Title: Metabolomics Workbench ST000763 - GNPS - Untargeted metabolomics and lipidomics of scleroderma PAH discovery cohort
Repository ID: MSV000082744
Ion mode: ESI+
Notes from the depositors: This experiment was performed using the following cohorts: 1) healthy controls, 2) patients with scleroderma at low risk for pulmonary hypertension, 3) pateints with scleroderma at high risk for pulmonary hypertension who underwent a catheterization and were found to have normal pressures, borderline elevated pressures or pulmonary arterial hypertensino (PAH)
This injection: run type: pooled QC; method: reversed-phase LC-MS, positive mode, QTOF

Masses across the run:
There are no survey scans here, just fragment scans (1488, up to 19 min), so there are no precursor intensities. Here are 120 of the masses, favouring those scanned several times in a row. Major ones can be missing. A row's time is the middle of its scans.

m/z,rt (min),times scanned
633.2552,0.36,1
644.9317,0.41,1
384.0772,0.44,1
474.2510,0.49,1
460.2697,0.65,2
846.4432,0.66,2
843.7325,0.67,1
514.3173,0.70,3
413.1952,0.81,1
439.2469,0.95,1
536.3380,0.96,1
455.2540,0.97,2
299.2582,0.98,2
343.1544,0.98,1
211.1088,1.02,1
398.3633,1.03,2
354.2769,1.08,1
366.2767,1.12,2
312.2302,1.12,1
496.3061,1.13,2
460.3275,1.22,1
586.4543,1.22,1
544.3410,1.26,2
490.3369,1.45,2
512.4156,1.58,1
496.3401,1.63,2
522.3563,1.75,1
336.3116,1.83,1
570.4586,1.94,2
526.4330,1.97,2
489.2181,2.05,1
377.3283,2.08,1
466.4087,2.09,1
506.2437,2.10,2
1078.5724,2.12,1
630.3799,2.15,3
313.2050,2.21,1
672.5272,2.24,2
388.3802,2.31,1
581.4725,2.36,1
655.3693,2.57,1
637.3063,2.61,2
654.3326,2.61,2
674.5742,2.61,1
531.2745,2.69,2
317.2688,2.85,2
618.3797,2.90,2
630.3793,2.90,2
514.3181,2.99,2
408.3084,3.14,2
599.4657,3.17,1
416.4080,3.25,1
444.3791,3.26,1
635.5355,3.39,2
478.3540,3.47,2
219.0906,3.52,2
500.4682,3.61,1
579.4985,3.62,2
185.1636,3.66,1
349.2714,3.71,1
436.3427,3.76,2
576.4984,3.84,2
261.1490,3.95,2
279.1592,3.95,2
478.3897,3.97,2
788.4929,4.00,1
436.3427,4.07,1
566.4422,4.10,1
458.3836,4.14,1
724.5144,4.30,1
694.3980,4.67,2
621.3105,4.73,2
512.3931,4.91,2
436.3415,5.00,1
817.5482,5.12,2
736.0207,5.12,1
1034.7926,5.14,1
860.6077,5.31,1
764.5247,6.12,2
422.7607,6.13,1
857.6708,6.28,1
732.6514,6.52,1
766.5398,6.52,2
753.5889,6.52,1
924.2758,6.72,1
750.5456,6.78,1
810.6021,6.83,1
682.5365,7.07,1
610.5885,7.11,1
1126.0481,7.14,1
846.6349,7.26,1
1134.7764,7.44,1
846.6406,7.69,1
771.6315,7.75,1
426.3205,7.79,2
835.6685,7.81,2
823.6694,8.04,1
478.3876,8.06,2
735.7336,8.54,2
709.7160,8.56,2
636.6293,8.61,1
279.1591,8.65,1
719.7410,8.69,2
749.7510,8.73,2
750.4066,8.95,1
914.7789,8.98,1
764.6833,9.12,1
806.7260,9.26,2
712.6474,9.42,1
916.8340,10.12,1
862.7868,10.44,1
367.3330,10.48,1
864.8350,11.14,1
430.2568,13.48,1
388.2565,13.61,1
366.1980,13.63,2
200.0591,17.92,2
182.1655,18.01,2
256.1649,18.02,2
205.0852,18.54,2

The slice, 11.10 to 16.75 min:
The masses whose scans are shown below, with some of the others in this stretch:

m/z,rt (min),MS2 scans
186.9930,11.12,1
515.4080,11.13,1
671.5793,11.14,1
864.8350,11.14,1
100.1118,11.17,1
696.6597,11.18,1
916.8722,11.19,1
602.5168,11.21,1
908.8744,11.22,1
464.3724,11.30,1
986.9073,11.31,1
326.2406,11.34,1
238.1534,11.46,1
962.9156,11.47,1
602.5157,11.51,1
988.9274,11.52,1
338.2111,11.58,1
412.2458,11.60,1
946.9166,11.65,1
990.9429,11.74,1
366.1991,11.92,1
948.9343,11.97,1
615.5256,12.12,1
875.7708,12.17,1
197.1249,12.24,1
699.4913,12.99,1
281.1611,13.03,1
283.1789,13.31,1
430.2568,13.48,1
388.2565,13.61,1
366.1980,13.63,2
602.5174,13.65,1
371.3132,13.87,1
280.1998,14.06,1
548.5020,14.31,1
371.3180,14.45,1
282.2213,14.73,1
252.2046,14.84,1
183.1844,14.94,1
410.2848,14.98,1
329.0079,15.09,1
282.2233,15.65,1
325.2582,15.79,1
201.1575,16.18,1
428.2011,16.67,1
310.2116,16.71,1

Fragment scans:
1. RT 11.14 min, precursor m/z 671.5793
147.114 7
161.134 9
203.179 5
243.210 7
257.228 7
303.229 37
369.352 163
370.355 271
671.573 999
Tentative composition C45H76NaO2+.

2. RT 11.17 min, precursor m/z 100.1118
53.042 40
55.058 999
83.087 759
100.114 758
Ion formula C6H14N+; adduct and structure open. This scan alone may not settle the call.

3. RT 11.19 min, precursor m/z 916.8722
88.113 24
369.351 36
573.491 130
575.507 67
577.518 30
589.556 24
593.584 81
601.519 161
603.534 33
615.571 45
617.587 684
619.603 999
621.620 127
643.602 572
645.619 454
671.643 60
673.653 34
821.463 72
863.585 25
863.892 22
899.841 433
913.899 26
Tentative composition C59H114NO5+.
Fragment ions:
  575.507 C37H67O4+
  615.571 C41H75O3+
  617.587 C41H77O3+
  619.603 C41H79O3+
  621.620 C41H81O3+
  643.602 C43H79O3+
  645.619 C43H81O3+
  899.841 C59H111O5+

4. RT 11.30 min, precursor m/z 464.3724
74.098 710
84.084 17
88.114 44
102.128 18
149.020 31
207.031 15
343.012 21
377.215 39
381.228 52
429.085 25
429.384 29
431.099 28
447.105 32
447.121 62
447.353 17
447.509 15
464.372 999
Ion formula C28H50NO4+; adduct and structure open. This scan alone may not settle the call.

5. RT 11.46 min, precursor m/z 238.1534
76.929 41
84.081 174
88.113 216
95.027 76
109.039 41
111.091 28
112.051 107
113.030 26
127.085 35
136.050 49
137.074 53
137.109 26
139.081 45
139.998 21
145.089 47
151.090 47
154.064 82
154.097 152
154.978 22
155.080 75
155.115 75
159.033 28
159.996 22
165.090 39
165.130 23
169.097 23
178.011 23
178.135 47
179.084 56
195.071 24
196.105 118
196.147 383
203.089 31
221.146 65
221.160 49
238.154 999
Low-mass fragments fit 112.051 C4H6N3O+, 111.091 C6H11N2+, 88.113 C5H14N+, 84.081 C5H10N+. Commonly read as 84.081 (lysine or pipecolate immonium), though other structures fit.

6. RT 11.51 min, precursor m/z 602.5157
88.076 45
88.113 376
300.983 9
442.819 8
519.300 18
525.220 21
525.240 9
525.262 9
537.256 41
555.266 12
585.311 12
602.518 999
Low-mass fragments fit 88.113 C5H14N+, 88.076 C4H10NO+. Tentative formulas, best first: C38H68NO4+ 0.37.

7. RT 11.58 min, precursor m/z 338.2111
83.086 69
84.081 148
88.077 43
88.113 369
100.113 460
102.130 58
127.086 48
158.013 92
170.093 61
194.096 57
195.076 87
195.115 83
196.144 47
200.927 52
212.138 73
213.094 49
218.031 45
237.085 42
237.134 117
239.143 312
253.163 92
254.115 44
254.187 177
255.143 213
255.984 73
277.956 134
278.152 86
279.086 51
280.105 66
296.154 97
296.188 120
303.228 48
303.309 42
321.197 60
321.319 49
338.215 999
Low-mass fragments fit 100.113 C6H14N+, 88.077 C4H10NO+, 84.081 C5H10N+, 83.086 C6H11+. Commonly read as 84.081 (lysine or pipecolate immonium), though other structures fit.

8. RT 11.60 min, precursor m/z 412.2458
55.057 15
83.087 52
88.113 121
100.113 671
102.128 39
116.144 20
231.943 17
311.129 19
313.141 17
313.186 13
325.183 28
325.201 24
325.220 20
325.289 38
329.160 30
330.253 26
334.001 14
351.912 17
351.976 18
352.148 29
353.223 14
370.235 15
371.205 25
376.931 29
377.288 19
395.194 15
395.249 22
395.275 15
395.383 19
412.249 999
Low-mass fragments fit 102.128 C6H16N+, 100.113 C6H14N+, 88.113 C5H14N+. Tentative formulas, best first: C18H39NO7P+ 0.30.

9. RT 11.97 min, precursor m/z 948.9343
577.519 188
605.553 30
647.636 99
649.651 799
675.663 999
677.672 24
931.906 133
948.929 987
Tentative composition C61H122NO5+.
Fragment ions:
  647.636 C43H83O3+
  649.651 C43H85O3+
  675.663 C45H87O3+
  931.906 C61H119O5+
  948.929 C61H122NO5+ (precursor)

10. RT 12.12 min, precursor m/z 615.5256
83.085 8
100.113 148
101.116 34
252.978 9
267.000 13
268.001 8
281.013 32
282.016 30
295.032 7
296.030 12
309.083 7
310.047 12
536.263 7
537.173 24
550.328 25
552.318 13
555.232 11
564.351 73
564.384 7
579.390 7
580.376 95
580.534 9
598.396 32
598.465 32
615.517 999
Low-mass fragments fit 100.113 C6H14N+, 83.085 C6H11+.

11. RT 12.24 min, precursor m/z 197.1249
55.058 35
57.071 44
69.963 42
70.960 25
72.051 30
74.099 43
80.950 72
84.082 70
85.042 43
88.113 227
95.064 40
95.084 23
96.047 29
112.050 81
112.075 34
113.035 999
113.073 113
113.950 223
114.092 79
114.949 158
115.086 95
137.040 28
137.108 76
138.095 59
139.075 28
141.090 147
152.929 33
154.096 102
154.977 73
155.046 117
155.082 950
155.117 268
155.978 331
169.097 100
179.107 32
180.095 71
Low-mass fragments fit 115.086 C5H11N2O+, 114.092 C6H12NO+.

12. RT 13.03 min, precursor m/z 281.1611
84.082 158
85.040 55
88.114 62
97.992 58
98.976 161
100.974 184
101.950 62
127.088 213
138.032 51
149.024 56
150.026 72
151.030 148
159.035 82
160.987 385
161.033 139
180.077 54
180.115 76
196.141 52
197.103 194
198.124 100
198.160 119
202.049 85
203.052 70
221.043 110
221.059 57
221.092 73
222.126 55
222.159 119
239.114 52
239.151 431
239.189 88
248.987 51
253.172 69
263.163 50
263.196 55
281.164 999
Neutral losses: C2H2O to 239.151, C3H6 to 239.114. Low-mass fragments fit 85.040 C3H5N2O+, 84.082 C5H10N+. Commonly read as 84.082 (lysine or pipecolate immonium), though other structures fit.

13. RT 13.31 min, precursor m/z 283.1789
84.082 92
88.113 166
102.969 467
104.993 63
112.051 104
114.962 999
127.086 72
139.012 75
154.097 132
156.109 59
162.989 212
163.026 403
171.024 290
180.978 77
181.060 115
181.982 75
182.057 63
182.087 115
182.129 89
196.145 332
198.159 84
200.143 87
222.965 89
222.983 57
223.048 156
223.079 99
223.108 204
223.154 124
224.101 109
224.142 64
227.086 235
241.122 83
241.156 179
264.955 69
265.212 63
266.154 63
Low-mass fragments fit 88.113 C5H14N+, 84.082 C5H10N+.

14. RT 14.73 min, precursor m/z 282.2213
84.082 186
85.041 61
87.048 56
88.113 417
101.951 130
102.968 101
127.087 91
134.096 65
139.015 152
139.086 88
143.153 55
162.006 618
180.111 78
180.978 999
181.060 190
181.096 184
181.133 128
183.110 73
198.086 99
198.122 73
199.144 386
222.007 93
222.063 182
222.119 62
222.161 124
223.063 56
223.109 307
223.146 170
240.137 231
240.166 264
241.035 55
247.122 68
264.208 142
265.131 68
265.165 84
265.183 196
Low-mass fragments fit 134.096 C9H12N+, 88.113 C5H14N+, 84.082 C5H10N+. Commonly read as 84.082 (lysine or pipecolate immonium), though other structures fit.

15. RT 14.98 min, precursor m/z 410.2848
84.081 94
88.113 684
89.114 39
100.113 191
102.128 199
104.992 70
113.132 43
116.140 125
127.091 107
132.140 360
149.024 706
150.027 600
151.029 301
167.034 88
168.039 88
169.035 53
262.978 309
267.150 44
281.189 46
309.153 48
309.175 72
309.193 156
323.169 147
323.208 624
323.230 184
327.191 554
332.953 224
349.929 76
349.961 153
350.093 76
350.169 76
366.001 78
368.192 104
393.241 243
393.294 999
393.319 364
Low-mass fragments fit 102.128 C6H16N+, 100.113 C6H14N+, 88.113 C5H14N+, 84.081 C5H10N+.

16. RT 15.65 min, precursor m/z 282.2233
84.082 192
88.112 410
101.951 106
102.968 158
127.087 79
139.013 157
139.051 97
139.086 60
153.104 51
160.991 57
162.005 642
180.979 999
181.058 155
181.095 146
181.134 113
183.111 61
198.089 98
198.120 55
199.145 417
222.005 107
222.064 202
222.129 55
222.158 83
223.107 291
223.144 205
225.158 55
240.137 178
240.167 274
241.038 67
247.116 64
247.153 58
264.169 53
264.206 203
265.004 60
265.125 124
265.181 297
Low-mass fragments fit 88.112 C5H14N+, 84.082 C5H10N+. Commonly read as 84.082 (lysine or pipecolate immonium), though other structures fit.

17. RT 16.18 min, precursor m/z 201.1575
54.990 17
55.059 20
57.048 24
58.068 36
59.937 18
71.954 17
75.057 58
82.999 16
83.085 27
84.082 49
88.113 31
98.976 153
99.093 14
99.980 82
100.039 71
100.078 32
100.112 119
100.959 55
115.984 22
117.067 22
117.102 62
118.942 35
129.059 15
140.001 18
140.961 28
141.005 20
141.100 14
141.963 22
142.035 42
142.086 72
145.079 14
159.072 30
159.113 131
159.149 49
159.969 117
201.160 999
Low-mass fragments fit 117.102 C5H13N2O+, 88.113 C5H14N+.

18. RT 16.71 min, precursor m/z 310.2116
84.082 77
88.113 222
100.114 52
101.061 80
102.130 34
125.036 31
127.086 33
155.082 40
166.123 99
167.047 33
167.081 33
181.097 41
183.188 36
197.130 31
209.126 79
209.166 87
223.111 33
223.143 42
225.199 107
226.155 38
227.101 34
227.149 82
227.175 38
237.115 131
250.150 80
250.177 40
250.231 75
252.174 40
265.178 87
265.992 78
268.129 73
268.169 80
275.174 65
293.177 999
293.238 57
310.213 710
Low-mass fragments fit 166.123 C10H16NO+, 88.113 C5H14N+, 84.082 C5H10N+.

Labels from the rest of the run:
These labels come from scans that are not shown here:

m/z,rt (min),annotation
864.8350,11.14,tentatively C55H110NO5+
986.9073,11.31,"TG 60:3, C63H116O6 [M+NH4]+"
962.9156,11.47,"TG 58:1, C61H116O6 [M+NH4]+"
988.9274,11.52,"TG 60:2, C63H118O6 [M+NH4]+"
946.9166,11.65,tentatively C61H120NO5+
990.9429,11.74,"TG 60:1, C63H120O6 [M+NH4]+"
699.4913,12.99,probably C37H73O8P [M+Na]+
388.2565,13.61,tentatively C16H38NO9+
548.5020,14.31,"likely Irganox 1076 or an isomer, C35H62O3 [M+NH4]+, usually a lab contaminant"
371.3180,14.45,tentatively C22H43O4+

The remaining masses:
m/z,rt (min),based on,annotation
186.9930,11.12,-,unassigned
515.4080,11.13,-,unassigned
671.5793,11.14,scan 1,tentatively C45H76NaO2+
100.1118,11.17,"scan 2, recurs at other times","probably C6H14N+ (perhaps background, or a peak's tail)"
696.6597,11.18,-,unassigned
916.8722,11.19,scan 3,tentatively C59H114NO5+
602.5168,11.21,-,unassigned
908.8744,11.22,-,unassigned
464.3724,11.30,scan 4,probably C28H50NO4+
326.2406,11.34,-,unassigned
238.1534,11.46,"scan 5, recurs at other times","unassigned (perhaps background, or a peak's tail)"
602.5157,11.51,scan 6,unassigned
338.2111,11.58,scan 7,unassigned
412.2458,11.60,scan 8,unassigned
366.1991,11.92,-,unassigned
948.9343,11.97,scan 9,tentatively C61H122NO5+
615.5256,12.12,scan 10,unassigned
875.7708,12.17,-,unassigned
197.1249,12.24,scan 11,unassigned
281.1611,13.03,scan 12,unassigned
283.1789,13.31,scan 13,unassigned
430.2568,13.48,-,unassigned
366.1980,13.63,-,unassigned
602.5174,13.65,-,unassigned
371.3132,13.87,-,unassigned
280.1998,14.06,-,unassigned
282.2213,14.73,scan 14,unassigned
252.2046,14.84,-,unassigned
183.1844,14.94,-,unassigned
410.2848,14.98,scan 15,unassigned
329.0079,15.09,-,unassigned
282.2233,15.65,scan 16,unassigned
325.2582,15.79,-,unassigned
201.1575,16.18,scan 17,unassigned
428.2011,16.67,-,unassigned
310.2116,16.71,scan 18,unassigned